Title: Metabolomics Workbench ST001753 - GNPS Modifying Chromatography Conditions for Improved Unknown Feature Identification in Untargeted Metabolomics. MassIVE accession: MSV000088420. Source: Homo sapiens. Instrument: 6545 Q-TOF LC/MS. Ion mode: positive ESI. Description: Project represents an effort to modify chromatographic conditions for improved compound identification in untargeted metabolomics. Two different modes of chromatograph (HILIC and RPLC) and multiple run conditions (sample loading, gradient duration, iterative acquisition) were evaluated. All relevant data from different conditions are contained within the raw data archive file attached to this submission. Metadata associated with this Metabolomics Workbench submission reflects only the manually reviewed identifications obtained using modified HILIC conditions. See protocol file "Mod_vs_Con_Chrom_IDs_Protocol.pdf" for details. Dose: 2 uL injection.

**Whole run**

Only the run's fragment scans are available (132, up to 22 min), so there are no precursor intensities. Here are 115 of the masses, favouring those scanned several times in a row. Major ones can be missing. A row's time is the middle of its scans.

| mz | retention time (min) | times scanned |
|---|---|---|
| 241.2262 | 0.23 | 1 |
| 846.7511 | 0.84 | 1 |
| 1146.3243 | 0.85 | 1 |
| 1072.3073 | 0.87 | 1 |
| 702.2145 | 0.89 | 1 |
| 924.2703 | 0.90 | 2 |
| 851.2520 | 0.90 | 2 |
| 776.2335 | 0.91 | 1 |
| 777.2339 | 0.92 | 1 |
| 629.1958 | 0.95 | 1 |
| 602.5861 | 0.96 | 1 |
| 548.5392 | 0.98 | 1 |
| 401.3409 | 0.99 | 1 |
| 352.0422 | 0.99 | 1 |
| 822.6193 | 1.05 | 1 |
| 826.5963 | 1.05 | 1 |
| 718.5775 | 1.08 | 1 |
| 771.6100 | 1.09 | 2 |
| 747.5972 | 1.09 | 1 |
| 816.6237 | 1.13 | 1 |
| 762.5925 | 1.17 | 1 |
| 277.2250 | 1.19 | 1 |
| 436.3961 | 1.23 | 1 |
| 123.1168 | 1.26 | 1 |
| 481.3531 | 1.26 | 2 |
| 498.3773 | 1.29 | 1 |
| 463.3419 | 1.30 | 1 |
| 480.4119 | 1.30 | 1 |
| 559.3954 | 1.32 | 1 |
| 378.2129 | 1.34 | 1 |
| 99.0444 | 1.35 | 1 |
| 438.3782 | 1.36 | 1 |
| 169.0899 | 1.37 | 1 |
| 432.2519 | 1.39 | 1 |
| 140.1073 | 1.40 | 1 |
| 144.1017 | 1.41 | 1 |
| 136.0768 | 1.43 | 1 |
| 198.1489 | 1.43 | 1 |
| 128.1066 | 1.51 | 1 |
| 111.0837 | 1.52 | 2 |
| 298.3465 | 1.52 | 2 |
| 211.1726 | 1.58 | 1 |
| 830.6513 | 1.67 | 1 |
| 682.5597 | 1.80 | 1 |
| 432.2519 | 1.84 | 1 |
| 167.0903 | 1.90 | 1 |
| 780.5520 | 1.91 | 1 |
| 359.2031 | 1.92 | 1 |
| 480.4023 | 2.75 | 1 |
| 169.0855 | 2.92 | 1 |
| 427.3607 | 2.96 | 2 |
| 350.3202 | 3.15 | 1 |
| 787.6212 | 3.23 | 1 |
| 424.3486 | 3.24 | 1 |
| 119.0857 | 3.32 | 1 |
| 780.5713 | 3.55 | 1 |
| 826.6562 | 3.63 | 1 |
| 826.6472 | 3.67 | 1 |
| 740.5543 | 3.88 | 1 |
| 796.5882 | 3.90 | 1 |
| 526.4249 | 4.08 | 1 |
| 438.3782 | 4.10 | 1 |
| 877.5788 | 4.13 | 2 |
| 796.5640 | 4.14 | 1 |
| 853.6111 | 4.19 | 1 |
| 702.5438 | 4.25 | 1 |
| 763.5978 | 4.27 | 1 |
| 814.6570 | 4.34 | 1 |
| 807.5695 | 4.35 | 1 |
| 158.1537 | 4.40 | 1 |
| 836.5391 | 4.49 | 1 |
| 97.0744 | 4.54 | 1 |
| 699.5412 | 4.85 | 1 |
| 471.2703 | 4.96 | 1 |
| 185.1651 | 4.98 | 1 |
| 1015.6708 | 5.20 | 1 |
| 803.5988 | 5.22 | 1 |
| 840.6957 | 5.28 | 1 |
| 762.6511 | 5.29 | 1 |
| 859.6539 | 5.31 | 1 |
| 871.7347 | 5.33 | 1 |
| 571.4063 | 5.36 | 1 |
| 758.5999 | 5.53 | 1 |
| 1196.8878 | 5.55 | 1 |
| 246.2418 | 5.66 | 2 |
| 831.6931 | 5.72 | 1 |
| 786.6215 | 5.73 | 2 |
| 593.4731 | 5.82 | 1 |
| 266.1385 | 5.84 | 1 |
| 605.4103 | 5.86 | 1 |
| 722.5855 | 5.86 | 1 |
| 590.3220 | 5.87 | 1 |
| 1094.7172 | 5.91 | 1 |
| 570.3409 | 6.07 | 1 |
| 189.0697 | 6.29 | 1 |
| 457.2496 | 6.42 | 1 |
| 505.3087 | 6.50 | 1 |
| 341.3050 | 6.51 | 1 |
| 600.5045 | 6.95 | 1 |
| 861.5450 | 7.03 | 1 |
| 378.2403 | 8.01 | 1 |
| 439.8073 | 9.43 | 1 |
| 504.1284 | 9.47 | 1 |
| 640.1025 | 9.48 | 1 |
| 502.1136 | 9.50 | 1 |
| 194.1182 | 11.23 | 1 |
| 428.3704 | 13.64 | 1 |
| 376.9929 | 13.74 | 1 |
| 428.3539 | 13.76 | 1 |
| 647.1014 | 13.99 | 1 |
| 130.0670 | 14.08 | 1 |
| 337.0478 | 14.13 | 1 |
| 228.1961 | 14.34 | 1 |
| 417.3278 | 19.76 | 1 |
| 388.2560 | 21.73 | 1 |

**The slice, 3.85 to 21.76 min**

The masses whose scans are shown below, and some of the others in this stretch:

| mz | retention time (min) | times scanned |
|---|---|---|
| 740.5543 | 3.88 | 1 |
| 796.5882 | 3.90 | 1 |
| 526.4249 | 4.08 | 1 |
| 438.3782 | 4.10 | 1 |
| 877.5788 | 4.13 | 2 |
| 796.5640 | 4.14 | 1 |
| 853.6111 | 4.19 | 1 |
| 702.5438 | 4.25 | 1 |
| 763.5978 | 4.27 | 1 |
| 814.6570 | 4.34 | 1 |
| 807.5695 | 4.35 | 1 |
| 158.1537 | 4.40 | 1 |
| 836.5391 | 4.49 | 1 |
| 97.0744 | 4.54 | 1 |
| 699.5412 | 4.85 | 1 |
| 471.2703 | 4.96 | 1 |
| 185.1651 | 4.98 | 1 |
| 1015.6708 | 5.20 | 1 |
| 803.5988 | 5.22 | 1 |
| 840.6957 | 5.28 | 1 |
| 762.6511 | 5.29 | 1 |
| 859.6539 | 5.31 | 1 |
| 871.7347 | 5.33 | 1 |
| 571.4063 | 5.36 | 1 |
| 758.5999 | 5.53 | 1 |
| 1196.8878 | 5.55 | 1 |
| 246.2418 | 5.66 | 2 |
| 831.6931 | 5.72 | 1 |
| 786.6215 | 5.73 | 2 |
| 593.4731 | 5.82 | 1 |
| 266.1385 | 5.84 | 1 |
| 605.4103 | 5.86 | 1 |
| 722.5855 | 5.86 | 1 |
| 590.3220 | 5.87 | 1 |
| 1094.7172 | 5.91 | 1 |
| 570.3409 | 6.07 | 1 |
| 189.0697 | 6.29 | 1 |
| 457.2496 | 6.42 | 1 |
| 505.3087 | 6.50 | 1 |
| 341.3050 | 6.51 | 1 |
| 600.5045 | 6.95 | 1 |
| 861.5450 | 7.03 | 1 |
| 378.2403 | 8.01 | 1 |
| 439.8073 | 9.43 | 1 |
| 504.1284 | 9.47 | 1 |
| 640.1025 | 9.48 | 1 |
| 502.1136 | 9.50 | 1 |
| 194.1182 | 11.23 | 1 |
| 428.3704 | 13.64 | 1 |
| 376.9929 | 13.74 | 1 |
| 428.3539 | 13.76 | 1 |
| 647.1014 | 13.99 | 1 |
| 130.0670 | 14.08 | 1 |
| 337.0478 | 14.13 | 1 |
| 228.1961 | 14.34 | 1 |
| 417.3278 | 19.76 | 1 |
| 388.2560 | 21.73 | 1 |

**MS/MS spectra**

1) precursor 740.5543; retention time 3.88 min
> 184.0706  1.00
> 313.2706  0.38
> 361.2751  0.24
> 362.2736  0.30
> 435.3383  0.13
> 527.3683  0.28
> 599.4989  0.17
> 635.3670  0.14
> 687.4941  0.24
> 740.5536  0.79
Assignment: Ion formula probably C40H80NNaO7P+. Estimated probability 0.89. Class: Glycerophospholipids. Another ion of the same compound would help confirm this.
Peaks: 361.2751 C23H37O3+; 740.5536 precursor

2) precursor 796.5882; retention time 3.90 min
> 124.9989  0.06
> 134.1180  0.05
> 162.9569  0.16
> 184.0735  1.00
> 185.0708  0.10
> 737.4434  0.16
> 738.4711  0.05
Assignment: Ion formula probably C45H83NO8P+. Estimated probability 0.88. Class: Glycerophospholipids.
Peaks: 124.9989 C2H6O4P+; 134.1180 C6H16NO2+; 184.0735 C5H15NO4P+

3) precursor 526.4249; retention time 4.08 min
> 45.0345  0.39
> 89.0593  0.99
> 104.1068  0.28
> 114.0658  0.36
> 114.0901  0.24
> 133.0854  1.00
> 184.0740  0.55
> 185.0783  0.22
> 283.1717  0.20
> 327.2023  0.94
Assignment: Small ions: 104.1068 C5H14NO+, 89.0593 C4H9O2+, 45.0345 C2H5O+. No formula scored well. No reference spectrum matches.

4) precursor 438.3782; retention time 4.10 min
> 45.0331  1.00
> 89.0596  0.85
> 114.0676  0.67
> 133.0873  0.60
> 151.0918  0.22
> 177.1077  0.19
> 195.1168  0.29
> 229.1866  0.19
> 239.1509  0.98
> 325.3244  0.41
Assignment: Ion formula probably C23H52NO6+. Estimated probability 0.59.
Peaks: 45.0331 C2H5O+

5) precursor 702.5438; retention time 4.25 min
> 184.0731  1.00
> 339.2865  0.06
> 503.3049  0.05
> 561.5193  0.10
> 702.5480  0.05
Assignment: Level 4: C39H77NO7P+.
Peaks: 184.0731 C5H15NO4P+; 339.2865 C21H39O3+; 561.5193 C37H69O3+; 702.5480 precursor

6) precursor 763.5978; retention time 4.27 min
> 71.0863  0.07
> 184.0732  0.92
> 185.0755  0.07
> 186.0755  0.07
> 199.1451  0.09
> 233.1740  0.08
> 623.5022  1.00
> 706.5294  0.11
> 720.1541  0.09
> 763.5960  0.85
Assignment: A weak lead: PC 33:1, C41H80NO8P, [M+NH4]+. Estimated probability 0.58.
Peaks: 71.0863 C5H11+; 184.0732 C5H15NO4P+; 199.1451 C10H19N2O2+; 233.1740 C12H25O4+; 623.5022 C34H72O7P+; 763.5960 precursor

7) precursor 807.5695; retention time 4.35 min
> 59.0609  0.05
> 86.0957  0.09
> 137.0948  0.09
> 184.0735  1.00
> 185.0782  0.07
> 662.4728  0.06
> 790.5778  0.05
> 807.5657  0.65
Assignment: Small ions: 86.0957 C5H12N+, 59.0609 C2H7N2+. No formula scored well. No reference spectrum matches.

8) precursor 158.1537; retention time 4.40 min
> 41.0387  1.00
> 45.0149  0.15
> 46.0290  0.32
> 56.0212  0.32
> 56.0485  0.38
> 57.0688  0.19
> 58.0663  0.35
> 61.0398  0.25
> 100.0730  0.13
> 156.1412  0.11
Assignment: Ion C9H20NO+, likely [M+H]+ of C9H19NO; structure open. Estimated probability 0.96.
Chance of each structure for C9H19NO [M+H]+: 24% 2,2,6,6-Tetramethyl-4-piperidinol, CC1(C)CC(O)CC(C)(C)N1; 3% 1,2,2,6-tetramethylpiperidin-4-ol, CC1CC(O)CC(C)(C)N1C (in silico); 73% none of these
Peaks: 41.0387 C3H5+; 46.0290 CH4NO+; 56.0485 C3H6N+; 57.0688 C4H9+; 58.0663 C3H8N+

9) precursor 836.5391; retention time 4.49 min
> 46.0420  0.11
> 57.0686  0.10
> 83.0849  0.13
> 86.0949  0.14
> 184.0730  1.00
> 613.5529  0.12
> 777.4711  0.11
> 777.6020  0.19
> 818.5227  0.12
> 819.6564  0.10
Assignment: Mass differences fit H2O to 818.5227. Small ions: 83.0849 C6H11+. No formula scored well. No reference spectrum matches.

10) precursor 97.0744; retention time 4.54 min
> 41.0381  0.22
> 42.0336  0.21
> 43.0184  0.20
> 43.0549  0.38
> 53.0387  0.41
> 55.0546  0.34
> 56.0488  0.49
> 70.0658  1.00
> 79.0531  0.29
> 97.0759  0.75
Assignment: Small ions: 56.0488 C3H6N+, 55.0546 C4H7+, 53.0387 C4H5+, 43.0549 C3H7+, 42.0336 C2H4N+, 41.0381 C3H5+. No formula scored well. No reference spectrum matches.

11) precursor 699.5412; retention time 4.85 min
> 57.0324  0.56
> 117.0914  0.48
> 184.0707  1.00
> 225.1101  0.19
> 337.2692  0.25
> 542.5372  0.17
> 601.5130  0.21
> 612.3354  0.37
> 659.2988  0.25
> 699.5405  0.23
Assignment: Ion formula probably C39H76N2O6P+.

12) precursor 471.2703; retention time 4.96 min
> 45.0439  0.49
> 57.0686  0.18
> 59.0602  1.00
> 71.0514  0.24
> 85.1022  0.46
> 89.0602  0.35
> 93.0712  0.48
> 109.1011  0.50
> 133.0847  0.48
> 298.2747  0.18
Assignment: Small ions: 109.1011 C8H13+, 89.0602 C4H9O2+, 85.1022 C6H13+, 59.0602 C2H7N2+, 57.0686 C4H9+. No formula scored well. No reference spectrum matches.

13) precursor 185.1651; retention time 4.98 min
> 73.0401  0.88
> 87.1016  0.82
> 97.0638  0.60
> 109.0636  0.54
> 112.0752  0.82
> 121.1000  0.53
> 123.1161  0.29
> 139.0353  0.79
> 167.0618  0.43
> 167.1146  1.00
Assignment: Small ions: 73.0401 C2H5N2O+. No formula scored well. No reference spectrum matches.

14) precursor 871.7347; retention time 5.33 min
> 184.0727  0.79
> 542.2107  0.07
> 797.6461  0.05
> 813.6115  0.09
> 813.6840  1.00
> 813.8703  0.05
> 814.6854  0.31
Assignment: Ion formula probably C49H100N4O6P+. Another ion of the same compound would help confirm this. Estimated probability 0.56.
Peaks: 797.6461 C46H90N2O6P+ (loss of C3H10N2); 813.6840 C47H94N2O6P+ (loss of C2H6N2)

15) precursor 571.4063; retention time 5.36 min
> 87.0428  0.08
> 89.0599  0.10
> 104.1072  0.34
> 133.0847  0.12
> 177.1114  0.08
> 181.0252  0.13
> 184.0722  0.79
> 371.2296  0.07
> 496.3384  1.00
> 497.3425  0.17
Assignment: Small ions: 104.1072 C5H14NO+, 89.0599 C4H9O2+, 87.0428 C4H7O2+. No formula scored well. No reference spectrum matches.

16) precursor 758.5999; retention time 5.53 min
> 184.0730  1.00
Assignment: Ion C43H85NO7P+, likely [M+H]+ of C43H84NO7P; structure open. Estimated probability 0.87. Class: Glycerophospholipids.
Peaks: 184.0730 C5H15NO4P+

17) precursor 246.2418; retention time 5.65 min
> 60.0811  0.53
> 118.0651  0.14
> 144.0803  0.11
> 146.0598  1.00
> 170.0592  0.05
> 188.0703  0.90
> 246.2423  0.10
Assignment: Small ions: 60.0811 C3H10N+. No formula scored well. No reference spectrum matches.

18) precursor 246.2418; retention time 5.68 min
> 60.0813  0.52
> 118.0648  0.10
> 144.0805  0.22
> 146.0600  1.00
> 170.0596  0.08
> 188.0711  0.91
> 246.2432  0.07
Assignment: Ion formula probably C14H32NO2+. This spectrum alone may not be enough to confirm it. Much of the strong signal is not assigned to this ion.

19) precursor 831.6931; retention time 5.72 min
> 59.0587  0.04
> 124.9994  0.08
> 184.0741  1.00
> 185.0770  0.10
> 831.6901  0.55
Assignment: Ion C47H96N2O7P+, likely [M+H]+ of C47H95N2O7P; structure open. Estimated probability 0.83.
Peaks: 124.9994 C2H6O4P+; 831.6901 precursor

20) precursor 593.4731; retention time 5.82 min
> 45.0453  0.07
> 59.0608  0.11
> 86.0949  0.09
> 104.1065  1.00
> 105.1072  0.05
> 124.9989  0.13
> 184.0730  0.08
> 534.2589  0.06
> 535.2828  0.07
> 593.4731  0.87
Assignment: Small ions: 104.1065 C5H14NO+, 59.0608 C2H7N2+. No formula scored well. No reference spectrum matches.

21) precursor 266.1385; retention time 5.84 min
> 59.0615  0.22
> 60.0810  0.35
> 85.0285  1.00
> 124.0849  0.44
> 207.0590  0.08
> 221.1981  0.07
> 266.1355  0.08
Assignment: Small ions: 85.0285 C4H5O2+, 60.0810 C3H10N+, 59.0615 C2H7N2+. No formula scored well. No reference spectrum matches.

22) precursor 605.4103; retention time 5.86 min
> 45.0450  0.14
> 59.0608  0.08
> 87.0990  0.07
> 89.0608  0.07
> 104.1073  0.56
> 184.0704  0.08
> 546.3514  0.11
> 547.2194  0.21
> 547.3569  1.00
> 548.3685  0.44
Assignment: Small ions: 104.1073 C5H14NO+, 89.0608 C4H9O2+, 59.0608 C2H7N2+. No formula scored well. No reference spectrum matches.

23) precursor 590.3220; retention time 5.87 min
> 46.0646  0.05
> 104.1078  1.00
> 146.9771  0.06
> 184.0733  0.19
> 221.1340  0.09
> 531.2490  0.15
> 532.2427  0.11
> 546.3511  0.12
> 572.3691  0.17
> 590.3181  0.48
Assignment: Probably LPC 22:6, C30H50NO7P, as [M+Na]+. Another ion of the same compound would help confirm this. Estimated probability 0.76.
Peaks: 46.0646 C2H8N+; 104.1078 C5H14NO+; 531.2490 C27H41NaO7P+ (loss of C3H9N); 532.2427 C26H40NNaO7P+ (loss of C4H10); 590.3181 precursor

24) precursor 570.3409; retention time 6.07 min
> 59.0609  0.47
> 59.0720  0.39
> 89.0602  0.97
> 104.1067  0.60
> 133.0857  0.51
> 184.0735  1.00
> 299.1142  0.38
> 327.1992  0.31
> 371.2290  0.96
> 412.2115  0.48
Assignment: Small ions: 104.1067 C5H14NO+, 89.0602 C4H9O2+, 59.0609 C2H7N2+. No formula scored well. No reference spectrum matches.

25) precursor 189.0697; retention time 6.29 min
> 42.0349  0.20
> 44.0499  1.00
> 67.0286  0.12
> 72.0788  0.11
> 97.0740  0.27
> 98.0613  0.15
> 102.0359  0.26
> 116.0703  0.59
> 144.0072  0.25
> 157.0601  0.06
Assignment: Small ions: 116.0703 C5H10NO2+, 67.0286 C3H3N2+, 44.0499 C2H6N+, 42.0349 C2H4N+. Ranked ion formulas (unconfirmed): C7H13N2O2S+ 0.41. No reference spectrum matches.

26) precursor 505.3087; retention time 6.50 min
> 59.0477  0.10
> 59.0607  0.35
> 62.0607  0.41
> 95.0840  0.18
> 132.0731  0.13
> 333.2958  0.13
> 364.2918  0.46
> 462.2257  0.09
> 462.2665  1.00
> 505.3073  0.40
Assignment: Small ions: 62.0607 C2H8NO+, 59.0607 C2H7N2+. No formula scored well. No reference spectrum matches.

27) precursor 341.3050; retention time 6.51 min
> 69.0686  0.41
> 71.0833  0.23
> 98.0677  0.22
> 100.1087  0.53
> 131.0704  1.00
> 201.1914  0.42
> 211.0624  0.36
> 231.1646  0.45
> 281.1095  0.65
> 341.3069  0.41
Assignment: Ion formula probably C21H41O3+. Much of the strong signal is not assigned to this ion.

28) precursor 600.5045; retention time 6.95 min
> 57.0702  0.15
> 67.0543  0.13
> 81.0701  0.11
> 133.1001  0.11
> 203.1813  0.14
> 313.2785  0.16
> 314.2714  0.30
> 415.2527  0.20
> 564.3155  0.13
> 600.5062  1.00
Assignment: Small ions: 81.0701 C6H9+, 67.0543 C5H7+, 57.0702 C4H9+. No formula scored well. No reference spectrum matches.

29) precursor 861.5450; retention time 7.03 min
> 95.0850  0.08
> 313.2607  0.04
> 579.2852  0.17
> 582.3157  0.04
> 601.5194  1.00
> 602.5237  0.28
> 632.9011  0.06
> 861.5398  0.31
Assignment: Ion C45H82O13P+, likely [M+H]+ of C45H81O13P; structure open. Estimated probability 0.78.
Peaks: 95.0850 C7H11+; 601.5194 C39H69O4+; 861.5398 precursor

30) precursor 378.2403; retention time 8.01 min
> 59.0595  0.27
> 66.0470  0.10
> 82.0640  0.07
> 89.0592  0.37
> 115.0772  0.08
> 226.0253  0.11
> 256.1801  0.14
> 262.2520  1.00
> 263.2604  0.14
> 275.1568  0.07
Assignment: The ion is C18H37NO5P+.

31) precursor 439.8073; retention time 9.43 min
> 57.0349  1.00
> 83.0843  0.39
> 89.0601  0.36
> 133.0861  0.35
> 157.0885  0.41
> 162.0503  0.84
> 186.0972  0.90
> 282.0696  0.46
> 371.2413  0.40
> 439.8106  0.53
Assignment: Small ions: 89.0601 C4H9O2+, 83.0843 C6H11+. No formula scored well. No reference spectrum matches.

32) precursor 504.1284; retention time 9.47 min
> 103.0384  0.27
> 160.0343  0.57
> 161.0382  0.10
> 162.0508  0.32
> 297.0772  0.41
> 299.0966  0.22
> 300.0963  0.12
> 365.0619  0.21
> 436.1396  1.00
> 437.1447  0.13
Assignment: Small ions: 103.0384 C4H7O3+. Ranked ion formulas (unconfirmed): C19H26N3O11S+ 0.11. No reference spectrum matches.

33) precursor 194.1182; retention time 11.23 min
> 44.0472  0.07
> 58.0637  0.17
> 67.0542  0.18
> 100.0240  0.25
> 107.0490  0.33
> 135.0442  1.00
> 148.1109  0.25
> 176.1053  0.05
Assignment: The ion is C11H16NO2+. Estimated probability 1.00.
Peaks: 67.0542 C5H7+; 107.0490 C7H7O+ (loss of C4H9NO); 135.0442 C8H7O2+ (loss of C3H9N); 148.1109 C10H14N+ (loss of CH2O2)

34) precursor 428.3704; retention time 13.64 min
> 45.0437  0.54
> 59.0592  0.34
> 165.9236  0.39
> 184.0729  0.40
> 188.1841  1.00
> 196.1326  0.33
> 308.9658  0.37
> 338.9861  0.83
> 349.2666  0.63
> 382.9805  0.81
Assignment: Small ions: 59.0592 C2H7N2+. No formula scored well. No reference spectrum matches.

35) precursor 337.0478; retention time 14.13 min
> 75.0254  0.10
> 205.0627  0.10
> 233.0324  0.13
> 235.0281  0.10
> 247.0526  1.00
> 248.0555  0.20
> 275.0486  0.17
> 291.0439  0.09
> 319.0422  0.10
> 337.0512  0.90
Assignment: Ranked ion formulas (unconfirmed): C14H13N2O6S+ 0.41. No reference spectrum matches.

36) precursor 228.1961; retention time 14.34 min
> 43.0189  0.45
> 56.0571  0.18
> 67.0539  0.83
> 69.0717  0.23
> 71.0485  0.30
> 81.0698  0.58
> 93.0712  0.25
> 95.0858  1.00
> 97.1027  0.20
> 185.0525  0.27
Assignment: The ion is C13H26NO2+. Estimated probability 0.99.
Peaks: 43.0189 C2H3O+; 67.0539 C5H7+; 71.0485 C4H7O+; 81.0698 C6H9+; 95.0858 C7H11+

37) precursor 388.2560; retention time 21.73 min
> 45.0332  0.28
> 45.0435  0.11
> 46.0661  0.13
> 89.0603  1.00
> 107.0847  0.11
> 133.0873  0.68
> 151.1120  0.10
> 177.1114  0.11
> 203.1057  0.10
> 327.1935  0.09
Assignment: The ion is C16H38NO9+. Estimated probability 0.99. Class: Organooxygen compounds.
Peaks: 45.0332 C2H5O+; 89.0603 C4H9O2+; 107.0847 C8H11+; 151.1120 C10H15O+; 177.1114 C8H17O4+; 203.1057 C13H15O2+

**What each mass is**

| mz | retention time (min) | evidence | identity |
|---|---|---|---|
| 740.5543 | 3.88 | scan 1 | tentatively C40H80NNaO7P+ |
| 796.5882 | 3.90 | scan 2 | tentatively C45H83NO8P+ |
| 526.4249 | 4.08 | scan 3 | unknown |
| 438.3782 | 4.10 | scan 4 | tentatively C23H52NO6+ |
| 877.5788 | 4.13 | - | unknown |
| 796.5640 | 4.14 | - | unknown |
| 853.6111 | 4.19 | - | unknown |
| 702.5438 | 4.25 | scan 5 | C39H77NO7P+ |
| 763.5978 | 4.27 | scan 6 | tentatively PC 33:1, C41H80NO8P [M+NH4]+ |
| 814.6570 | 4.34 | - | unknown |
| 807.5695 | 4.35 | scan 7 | unknown |
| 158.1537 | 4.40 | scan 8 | probably C9H19NO [M+H]+ |
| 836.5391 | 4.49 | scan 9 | unknown |
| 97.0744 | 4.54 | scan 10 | unknown |
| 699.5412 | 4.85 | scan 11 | tentatively C39H76N2O6P+ |
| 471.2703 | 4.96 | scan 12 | unknown |
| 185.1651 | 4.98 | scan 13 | unknown |
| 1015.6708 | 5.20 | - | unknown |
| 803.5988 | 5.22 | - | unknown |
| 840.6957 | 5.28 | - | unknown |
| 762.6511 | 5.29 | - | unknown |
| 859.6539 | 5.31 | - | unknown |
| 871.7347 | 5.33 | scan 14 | tentatively C49H100N4O6P+ |
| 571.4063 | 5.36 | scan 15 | unknown |
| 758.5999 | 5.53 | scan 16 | probably C43H84NO7P [M+H]+ |
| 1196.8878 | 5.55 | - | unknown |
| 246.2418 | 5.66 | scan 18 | tentatively C14H32NO2+ (the spectrum may be mixed) |
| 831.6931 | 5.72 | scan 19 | probably C47H95N2O7P [M+H]+ |
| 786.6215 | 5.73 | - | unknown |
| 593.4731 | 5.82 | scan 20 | unknown |
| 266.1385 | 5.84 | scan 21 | unknown |
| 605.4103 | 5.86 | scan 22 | unknown |
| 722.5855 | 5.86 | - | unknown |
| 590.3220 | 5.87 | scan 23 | likely LPC 22:6, C30H50NO7P [M+Na]+ |
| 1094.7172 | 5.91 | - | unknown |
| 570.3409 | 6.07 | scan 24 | unknown |
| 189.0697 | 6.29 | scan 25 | unknown |
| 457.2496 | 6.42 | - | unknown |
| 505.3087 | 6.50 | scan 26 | unknown |
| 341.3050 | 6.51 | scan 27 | tentatively C21H41O3+ (the spectrum may be mixed) |
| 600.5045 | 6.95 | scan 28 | unknown |
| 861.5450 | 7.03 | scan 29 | probably C45H81O13P [M+H]+ |
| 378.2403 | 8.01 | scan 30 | probably C18H37NO5P+ |
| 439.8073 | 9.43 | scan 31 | unknown |
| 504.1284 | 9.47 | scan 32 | unknown |
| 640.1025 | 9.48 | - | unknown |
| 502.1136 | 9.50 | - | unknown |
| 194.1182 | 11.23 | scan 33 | C11H16NO2+ |
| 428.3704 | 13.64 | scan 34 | unknown |
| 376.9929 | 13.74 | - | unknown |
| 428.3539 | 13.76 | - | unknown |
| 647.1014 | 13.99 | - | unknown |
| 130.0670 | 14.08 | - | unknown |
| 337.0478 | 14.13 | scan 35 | unknown |
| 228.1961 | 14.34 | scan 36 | C13H26NO2+ |
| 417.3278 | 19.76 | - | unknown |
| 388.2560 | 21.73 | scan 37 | C16H38NO9+ |